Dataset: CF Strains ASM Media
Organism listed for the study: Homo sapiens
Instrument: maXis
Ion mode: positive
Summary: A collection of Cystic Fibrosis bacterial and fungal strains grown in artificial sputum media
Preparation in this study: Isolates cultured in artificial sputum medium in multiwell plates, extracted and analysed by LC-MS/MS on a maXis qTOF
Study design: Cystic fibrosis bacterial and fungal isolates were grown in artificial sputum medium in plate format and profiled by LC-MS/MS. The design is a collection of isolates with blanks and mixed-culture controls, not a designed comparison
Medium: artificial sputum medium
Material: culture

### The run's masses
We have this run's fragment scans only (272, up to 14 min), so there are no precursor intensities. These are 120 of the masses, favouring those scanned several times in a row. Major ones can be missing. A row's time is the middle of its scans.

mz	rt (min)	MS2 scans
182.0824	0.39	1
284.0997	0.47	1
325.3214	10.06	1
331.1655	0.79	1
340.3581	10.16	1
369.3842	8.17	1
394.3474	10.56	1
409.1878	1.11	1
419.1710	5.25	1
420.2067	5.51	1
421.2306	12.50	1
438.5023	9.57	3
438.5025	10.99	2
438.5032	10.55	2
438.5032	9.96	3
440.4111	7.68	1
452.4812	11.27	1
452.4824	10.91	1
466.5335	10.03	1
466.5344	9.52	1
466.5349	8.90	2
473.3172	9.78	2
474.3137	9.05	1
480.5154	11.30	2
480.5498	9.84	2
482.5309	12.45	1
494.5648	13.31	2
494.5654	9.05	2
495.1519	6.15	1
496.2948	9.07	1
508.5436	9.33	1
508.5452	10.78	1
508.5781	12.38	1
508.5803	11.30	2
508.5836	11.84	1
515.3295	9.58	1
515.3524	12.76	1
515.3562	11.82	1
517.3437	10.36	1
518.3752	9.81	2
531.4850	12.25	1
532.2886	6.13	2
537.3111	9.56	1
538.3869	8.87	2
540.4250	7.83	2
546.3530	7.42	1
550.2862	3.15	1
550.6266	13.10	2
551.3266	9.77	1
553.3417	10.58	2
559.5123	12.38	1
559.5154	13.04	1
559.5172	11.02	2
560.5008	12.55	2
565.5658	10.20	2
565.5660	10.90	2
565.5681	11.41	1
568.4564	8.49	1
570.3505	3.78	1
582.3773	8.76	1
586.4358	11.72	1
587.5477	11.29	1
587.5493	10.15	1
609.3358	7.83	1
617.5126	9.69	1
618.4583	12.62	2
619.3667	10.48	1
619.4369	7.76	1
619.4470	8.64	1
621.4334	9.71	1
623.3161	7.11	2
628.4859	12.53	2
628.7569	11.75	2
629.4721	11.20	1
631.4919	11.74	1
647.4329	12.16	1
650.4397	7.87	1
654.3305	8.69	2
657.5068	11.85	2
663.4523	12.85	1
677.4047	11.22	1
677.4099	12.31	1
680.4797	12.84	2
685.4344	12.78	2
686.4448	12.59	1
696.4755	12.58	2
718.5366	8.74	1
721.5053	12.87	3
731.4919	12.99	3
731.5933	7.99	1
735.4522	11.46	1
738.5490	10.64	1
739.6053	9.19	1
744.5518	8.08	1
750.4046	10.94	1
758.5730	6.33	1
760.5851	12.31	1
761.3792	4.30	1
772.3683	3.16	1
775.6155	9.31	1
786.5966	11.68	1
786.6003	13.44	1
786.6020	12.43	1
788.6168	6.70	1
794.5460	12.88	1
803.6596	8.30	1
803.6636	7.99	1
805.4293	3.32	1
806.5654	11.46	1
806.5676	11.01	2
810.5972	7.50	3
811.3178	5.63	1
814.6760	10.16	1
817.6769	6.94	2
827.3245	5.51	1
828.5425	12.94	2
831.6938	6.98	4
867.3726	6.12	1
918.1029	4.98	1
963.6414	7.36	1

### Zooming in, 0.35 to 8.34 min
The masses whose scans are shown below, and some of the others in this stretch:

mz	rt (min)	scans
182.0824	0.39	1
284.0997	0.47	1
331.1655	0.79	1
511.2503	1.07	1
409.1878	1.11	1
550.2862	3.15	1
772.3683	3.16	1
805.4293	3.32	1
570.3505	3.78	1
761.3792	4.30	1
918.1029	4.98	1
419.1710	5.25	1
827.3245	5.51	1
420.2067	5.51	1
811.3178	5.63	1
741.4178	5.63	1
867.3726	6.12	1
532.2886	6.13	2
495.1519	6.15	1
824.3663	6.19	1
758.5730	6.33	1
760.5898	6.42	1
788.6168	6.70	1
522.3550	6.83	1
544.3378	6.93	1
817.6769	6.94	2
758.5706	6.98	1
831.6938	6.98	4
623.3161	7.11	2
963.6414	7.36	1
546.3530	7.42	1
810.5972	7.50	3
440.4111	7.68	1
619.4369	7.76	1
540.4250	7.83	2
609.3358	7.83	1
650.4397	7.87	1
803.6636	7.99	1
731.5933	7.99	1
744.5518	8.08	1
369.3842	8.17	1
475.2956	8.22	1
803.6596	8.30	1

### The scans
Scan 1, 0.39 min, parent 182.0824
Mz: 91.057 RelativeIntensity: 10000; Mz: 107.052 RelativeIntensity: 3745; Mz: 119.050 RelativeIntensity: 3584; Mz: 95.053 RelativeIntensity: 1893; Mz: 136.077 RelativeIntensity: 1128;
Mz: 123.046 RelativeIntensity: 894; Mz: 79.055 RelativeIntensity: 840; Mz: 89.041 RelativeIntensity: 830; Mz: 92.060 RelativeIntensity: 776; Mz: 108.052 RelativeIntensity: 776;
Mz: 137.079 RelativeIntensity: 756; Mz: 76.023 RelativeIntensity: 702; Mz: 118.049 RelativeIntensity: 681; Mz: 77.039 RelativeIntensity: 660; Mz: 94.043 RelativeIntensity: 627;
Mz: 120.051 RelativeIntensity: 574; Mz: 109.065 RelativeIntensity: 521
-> Neutral losses: CH2O2 to 136.077. Fragments with one fitting formula: 79.055 C6H7+, 77.039 C6H5+. Formula: undetermined. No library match.

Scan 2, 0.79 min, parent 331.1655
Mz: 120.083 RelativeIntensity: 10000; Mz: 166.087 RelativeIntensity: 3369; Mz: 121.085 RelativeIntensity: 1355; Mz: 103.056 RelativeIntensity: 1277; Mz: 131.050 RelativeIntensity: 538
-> Composition C18H23N2O4+; not identified further. A better scan would help confirm this. Much of the strong signal is not assigned to this ion.

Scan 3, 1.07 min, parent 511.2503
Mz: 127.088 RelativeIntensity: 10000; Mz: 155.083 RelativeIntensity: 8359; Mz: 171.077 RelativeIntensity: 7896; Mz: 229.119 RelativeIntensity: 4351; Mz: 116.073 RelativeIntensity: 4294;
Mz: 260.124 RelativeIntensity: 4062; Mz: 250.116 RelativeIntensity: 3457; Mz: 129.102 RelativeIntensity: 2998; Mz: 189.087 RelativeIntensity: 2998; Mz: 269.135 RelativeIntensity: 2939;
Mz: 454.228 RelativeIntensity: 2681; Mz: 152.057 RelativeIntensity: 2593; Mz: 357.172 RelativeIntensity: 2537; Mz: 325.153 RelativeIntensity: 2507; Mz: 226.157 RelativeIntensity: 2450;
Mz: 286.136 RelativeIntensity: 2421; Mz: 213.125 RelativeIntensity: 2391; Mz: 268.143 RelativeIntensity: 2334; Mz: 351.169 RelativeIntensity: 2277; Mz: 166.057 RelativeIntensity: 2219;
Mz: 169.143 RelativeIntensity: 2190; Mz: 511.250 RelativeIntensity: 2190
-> Fragments with one fitting formula: 127.088 C6H11N2O+. Formula: undetermined. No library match.

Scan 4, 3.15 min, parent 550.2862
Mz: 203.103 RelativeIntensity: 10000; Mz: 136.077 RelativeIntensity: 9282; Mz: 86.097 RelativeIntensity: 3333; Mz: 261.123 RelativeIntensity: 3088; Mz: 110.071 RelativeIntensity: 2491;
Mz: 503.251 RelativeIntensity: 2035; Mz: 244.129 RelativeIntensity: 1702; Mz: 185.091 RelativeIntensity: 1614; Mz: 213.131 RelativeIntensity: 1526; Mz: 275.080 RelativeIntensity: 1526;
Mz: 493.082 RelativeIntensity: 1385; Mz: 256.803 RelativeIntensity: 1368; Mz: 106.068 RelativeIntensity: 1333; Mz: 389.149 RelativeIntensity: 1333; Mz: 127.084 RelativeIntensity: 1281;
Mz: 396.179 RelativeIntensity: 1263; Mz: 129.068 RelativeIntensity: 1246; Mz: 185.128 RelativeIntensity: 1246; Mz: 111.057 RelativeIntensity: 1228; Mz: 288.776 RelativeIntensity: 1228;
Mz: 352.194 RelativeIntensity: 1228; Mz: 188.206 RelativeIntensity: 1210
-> Fragments with one fitting formula: 136.077 C8H10NO+, 86.097 C5H12N+. Commonly read as 136.077 (tyrosine immonium), 86.097 (leucine or isoleucine immonium), though other structures fit. Formula: undetermined. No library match.

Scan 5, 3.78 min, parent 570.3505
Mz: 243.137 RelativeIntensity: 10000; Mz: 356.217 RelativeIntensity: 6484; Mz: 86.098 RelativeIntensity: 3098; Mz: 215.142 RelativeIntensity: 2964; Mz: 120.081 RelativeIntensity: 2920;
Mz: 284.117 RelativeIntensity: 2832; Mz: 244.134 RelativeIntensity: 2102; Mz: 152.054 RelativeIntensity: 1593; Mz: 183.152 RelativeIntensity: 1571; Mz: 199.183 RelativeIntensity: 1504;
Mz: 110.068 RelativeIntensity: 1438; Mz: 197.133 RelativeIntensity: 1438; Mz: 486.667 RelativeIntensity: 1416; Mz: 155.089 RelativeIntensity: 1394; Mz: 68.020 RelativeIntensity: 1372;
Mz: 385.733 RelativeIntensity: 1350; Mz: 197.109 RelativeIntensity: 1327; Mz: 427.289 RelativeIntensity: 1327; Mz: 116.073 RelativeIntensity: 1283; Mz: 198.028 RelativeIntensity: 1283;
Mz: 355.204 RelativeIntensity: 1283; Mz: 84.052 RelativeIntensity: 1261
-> Fragments with one fitting formula: 120.081 C8H10N+, 86.098 C5H12N+. Commonly read as 120.081 (phenylalanine immonium), 86.098 (leucine or isoleucine immonium), though other structures fit. Formula: undetermined. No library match.

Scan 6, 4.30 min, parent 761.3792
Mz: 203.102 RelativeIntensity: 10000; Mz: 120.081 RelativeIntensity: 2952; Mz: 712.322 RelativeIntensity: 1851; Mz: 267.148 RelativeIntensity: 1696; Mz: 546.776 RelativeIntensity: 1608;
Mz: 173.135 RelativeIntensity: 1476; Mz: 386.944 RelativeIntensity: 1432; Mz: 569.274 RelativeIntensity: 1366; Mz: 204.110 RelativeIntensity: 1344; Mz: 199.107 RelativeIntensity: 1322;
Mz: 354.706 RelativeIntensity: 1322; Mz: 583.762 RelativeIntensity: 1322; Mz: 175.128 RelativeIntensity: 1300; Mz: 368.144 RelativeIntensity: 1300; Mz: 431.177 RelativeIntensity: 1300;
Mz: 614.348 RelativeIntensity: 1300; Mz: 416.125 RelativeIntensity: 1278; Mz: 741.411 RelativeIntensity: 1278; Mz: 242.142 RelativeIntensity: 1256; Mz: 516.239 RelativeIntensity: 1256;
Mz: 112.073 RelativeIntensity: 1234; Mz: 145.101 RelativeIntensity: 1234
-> Fragments with one fitting formula: 145.101 C11H13+, 120.081 C8H10N+. Commonly read as 120.081 (phenylalanine immonium), though other structures fit. Formula: undetermined. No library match.

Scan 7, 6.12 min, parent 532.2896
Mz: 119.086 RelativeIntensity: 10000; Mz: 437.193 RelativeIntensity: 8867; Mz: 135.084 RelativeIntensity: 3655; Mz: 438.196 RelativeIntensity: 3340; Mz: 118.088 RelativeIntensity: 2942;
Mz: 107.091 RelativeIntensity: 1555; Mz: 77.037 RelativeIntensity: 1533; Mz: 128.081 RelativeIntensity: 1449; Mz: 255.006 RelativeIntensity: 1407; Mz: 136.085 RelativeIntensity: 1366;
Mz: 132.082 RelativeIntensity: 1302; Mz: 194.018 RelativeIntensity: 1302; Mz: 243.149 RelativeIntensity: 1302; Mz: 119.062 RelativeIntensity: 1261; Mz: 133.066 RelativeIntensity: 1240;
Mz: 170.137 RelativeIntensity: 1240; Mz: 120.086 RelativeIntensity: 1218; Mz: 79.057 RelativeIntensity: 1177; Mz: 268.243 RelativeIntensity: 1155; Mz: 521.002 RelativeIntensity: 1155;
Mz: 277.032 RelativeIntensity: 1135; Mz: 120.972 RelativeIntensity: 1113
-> Fragments with one fitting formula: 132.082 C9H10N+, 119.086 C9H11+. Formula: undetermined. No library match.

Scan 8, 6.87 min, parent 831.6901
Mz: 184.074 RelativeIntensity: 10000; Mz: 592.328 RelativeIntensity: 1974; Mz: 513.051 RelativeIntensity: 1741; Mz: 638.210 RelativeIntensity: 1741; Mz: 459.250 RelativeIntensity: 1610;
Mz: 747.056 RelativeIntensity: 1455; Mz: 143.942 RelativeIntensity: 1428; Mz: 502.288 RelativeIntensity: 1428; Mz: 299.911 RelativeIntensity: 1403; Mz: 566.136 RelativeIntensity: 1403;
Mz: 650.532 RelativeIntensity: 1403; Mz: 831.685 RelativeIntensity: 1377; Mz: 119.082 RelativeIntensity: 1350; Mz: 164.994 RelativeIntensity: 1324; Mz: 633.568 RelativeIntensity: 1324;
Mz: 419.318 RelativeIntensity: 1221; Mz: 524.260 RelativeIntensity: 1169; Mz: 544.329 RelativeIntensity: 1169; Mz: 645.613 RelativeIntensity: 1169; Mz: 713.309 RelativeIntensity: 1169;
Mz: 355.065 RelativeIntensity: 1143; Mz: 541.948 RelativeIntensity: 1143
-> Best ion formula, uncertain: C47H96N2O7P+. A better scan would help confirm this.

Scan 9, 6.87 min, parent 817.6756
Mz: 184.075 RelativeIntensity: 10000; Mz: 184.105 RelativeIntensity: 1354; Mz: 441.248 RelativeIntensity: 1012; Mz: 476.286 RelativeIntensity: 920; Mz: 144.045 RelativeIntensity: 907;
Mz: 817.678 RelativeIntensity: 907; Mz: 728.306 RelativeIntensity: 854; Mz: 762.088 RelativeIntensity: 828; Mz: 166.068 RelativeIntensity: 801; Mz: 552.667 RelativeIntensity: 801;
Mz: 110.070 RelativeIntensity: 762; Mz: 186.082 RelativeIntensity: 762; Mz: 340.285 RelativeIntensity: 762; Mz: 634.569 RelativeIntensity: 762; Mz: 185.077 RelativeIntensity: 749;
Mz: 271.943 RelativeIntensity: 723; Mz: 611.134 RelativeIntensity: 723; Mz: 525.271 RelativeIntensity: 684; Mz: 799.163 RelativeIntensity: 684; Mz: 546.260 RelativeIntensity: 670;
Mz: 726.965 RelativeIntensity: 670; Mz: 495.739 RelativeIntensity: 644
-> A weak lead: PC O-38:2, C46H90NO7P, [M+NH4]+. A better scan would help confirm this.
Fragment ions: 817.678 = precursor | 340.285 = C20H38NO3+ | 144.045 = C9H6NO+

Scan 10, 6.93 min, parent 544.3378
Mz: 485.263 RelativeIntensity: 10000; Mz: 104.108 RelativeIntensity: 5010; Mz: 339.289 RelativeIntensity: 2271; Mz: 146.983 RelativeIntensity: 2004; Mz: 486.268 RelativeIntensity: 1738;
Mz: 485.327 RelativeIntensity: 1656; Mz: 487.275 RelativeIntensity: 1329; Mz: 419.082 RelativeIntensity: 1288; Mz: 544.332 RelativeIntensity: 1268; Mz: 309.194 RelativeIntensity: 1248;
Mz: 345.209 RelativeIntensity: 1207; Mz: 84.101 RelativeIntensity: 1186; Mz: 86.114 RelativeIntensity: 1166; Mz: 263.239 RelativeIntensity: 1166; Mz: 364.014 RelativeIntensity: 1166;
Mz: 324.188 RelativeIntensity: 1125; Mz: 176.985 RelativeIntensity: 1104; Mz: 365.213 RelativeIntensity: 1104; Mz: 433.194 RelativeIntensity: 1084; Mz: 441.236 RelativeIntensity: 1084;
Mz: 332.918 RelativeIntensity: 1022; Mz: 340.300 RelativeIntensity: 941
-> Best ion formula, uncertain: C26H52NNaO7P+.
Fragment ions: 544.332 = precursor | 485.263 = C23H43NaO7P+ loss of C3H9N | 441.236 = C21H39NaO6P+ loss of C5H13NO | 263.239 = C18H31O+ | 146.983 = C4H4O4P+ | 104.108 = C5H14NO+

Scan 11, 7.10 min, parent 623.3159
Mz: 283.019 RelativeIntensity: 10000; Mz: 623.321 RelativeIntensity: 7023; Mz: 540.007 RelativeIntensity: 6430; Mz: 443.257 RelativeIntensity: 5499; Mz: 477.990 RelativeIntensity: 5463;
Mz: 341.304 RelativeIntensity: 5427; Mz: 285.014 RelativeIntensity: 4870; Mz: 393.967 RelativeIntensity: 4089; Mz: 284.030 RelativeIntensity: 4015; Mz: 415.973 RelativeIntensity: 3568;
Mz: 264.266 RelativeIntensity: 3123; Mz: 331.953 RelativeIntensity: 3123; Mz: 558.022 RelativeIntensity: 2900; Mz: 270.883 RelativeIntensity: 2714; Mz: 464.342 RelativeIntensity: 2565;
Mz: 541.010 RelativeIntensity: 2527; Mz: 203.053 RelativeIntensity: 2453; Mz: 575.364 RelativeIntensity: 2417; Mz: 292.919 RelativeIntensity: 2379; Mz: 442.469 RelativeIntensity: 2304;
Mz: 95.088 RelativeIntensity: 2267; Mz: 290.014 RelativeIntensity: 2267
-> Composition C27H53NaO12P+; not identified further. A better scan would help confirm this.

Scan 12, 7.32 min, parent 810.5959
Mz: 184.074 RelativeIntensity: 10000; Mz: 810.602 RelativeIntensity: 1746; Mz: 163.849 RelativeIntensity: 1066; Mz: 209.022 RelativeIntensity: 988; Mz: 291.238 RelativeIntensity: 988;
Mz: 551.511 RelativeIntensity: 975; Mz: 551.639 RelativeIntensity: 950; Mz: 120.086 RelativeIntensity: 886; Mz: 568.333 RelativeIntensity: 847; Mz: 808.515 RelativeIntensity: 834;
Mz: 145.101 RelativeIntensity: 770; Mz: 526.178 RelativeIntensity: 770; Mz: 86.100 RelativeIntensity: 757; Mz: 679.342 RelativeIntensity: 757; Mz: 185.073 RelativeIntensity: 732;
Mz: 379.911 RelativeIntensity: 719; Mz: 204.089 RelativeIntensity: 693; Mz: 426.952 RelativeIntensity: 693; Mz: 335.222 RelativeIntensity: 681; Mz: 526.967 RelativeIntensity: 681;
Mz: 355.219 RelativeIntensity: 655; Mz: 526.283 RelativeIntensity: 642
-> Likely the lipid PC 38:4 (C46H84NO8P, [M+H]+).
Fragment ions: 810.602 = precursor | 335.222 = C20H31O4+ | 184.074 = C5H15NO4P+ | 145.101 = C11H13+

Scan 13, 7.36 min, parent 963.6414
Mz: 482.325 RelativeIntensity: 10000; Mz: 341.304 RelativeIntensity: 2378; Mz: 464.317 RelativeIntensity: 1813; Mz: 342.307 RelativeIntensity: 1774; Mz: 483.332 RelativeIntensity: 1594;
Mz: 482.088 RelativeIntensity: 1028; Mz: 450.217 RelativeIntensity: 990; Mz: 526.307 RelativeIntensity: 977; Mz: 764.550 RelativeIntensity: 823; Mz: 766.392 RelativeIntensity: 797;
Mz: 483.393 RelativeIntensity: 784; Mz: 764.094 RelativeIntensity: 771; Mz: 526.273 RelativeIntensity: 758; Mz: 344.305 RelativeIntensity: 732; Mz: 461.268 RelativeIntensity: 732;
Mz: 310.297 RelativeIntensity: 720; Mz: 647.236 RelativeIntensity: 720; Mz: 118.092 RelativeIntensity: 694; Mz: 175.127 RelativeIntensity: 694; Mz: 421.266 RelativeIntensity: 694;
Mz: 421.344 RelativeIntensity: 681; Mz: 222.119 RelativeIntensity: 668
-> Composition C46H97N2O14P2+; not identified further. A better scan would help confirm this.
Fragment ions: 341.304 = C21H41O3+

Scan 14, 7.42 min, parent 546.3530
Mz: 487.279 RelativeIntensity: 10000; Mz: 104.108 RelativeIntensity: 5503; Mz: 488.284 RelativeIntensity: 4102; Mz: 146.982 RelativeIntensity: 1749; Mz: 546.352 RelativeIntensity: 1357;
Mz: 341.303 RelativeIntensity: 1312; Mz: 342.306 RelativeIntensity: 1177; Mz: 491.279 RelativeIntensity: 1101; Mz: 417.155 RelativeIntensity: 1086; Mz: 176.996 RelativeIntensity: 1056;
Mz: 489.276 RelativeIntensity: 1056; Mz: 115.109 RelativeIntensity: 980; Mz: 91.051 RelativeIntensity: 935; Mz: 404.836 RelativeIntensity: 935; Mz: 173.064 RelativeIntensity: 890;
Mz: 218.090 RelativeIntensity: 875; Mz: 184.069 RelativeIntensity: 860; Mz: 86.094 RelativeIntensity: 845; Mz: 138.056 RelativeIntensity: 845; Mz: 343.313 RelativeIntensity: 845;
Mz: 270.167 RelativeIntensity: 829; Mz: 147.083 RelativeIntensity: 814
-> Likely the lipid LPC 18:0 (C26H54NO7P, [M+Na]+).
Fragment ions: 546.352 = precursor | 487.279 = C23H45NaO7P+ loss of C3H9N | 341.303 = C21H41O3+ | 270.167 = C12H25NNaO4+ | 218.090 = C7H18NNaO3P+ | 146.982 = C2H5NaO4P+ | 138.056 = C7H8NO2+ | 104.108 = C5H14NO+

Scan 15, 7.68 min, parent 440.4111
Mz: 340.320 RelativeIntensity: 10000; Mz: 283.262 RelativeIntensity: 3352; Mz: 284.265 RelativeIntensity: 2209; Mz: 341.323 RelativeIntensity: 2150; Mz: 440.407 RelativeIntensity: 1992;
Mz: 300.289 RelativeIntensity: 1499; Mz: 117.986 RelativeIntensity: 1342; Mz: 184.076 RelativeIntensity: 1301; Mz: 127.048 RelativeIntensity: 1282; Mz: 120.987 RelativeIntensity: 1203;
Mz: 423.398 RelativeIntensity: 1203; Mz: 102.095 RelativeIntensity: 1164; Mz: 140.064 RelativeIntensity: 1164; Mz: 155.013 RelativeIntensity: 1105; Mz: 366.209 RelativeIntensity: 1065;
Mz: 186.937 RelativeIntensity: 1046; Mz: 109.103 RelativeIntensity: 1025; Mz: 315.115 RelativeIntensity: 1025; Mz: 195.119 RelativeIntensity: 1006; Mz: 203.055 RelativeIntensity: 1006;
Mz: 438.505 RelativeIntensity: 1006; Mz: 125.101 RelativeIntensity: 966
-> Best ion formula, uncertain: C27H54NO3+.

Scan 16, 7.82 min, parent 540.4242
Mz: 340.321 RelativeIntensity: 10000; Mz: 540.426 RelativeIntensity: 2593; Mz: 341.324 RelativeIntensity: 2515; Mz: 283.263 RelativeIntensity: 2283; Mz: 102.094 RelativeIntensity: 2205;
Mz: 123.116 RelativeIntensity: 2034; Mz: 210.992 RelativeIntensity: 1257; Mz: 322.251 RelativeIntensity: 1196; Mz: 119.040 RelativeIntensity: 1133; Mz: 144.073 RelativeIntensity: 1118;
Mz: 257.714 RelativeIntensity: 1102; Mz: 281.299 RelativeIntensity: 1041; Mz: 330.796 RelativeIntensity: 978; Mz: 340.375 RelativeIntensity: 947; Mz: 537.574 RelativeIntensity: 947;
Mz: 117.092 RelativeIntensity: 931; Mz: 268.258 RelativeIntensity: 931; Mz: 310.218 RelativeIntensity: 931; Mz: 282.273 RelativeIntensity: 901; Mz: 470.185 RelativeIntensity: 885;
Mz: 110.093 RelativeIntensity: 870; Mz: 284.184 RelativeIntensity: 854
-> Best ion formula, uncertain: C31H58NO6+.
Fragment ions: 540.426 = precursor | 340.321 = C21H42NO2+ | 284.184 = C15H26NO4+ | 283.263 = C18H35O2+ | 123.116 = C9H15+ | 117.092 = C6H13O2+

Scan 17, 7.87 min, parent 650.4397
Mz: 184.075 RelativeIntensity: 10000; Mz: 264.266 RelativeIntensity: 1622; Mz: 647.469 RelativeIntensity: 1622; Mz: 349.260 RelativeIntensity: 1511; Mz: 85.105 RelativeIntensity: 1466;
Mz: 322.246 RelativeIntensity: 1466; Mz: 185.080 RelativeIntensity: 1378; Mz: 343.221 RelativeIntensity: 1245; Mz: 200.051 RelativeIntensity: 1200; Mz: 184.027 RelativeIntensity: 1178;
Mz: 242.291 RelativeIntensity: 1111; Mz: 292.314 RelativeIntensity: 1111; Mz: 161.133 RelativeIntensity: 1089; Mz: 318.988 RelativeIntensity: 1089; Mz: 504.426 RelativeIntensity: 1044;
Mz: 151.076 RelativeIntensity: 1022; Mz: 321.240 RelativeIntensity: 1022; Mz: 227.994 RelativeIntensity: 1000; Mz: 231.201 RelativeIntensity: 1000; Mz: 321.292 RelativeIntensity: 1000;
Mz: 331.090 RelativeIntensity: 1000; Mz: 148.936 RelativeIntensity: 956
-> A weak lead: PC 25:1;O, C33H64NO9P, [M+H]+.
Fragment ions: 504.426 = C28H58NO6+ loss of C5H7O3P | 349.260 = C18H37O6+ | 184.075 = C12H10NO+ | 161.133 = C12H17+ | 151.076 = C9H11O2+

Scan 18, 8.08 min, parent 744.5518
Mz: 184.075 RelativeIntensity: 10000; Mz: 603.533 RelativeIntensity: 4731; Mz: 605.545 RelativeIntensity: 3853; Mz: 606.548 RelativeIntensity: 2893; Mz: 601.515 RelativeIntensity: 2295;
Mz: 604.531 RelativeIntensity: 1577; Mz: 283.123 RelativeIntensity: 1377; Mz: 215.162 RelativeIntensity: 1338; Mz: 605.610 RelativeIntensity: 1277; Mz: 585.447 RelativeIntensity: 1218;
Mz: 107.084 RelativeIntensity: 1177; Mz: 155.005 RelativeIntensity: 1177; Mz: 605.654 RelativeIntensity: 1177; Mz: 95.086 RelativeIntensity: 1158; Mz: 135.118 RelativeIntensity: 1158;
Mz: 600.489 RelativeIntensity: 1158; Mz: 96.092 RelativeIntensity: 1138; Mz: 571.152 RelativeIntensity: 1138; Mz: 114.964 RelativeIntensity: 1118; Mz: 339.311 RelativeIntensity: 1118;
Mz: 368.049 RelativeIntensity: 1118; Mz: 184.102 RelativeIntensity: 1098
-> Best ion formula, uncertain: C41H79NO8P+. Likely class: Glycerophospholipids.
Fragment ions: 606.548 = C38H72NO4+ loss of C3H7O4P | 604.531 = C38H70NO4+ loss of C3H9O4P | 603.533 = C39H71O4+ loss of C2H8NO4P | 585.447 = C30H66O8P+ loss of C11H13N | 135.118 = C10H15+ | 95.086 = C7H11+

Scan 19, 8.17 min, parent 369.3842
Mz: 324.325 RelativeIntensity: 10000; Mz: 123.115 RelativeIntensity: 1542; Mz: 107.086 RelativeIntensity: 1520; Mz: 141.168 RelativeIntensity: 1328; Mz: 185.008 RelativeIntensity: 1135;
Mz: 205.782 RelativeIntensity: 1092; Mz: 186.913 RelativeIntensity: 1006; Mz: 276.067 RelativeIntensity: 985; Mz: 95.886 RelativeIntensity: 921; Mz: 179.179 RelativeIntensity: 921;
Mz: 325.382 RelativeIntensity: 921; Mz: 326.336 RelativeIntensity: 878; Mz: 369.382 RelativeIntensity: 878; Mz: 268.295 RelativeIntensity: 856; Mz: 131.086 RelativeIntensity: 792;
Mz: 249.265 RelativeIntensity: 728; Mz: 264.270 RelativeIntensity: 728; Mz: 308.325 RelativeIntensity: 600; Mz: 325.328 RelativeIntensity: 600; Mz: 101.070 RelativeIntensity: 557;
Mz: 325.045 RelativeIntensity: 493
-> Likely formula C23H48N2O ([M+H]+, ion C23H49N2O+).
Fragment ions: 369.382 = precursor | 324.325 = C21H42NO+ loss of C2H7N | 179.179 = C13H23+ | 107.086 = C8H11+ | 101.070 = C4H9N2O+

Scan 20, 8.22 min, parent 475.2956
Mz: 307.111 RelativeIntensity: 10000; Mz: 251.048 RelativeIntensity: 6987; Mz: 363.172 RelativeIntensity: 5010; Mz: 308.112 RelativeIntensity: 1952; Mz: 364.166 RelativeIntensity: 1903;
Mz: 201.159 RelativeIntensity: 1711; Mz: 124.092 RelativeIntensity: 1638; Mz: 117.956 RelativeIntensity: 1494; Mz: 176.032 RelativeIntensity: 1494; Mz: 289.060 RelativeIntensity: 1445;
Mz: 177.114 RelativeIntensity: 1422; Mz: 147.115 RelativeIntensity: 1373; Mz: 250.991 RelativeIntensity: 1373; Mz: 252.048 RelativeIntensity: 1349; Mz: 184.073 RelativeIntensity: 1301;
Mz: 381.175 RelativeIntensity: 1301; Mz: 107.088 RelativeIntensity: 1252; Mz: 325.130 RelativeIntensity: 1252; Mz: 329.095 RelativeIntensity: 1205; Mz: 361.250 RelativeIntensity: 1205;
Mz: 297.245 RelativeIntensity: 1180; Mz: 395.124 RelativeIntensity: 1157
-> Best ion formula, uncertain: C28H44O4P+. A better scan would help confirm this. Much of the strong signal is not assigned to this ion.

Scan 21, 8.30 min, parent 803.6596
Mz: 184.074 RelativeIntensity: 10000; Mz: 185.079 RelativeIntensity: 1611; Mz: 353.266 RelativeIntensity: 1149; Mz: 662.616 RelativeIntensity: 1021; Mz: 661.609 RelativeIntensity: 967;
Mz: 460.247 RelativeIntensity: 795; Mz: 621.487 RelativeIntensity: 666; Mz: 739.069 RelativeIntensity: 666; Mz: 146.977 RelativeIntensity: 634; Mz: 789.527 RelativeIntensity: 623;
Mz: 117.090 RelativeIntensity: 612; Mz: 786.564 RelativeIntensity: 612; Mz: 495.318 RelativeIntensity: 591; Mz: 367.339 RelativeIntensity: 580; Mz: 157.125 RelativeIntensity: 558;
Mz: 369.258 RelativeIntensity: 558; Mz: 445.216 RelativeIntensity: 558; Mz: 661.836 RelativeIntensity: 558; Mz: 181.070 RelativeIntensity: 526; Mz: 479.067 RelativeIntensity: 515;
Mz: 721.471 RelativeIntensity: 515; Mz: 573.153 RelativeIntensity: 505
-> Best ion formula, uncertain: C45H92N2O7P+. A better scan would help confirm this.
Fragment ions: 662.616 = C39H85NO4P+ loss of C6H7NO3 | 621.487 = C34H70O7P+ loss of C11H22N2 | 495.318 = C23H48N2O7P+ | 184.074 = C5H15NO4P+ | 117.090 = C6H13O2+

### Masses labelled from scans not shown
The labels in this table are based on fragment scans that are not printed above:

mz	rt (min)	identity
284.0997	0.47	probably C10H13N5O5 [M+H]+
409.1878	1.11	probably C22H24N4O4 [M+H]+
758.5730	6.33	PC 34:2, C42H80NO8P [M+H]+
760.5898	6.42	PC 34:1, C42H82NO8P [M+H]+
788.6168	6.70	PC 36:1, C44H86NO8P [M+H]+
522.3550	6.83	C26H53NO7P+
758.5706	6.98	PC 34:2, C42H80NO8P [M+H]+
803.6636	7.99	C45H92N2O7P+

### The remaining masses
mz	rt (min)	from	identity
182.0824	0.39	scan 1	not assigned
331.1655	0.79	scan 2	probably C18H23N2O4+ (the spectrum may be mixed)
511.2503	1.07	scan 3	not assigned
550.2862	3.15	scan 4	not assigned
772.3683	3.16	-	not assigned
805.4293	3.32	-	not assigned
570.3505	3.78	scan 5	not assigned
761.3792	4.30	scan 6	not assigned
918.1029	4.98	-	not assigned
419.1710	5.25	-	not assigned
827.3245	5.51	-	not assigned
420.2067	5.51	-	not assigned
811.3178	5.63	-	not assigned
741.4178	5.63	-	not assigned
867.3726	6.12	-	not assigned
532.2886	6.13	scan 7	not assigned
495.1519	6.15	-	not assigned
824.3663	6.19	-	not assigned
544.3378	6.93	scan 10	tentatively C26H52NNaO7P+
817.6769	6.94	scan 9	tentatively PC O-38:2, C46H90NO7P [M+NH4]+
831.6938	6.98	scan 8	tentatively C47H96N2O7P+
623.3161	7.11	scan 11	probably C27H53NaO12P+
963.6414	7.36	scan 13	probably C46H97N2O14P2+
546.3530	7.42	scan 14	likely LPC 18:0, C26H54NO7P [M+Na]+
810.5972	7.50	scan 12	likely PC 38:4, C46H84NO8P [M+H]+
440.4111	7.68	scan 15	tentatively C27H54NO3+
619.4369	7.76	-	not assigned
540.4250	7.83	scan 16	tentatively C31H58NO6+
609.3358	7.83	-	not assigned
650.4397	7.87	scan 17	tentatively PC 25:1;O, C33H64NO9P [M+H]+
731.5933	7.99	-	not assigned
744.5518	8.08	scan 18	tentatively C41H79NO8P+
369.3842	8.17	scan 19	probably C23H48N2O [M+H]+
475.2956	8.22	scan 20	tentatively C28H44O4P+ (the spectrum may be mixed)
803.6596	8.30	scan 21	tentatively C45H92N2O7P+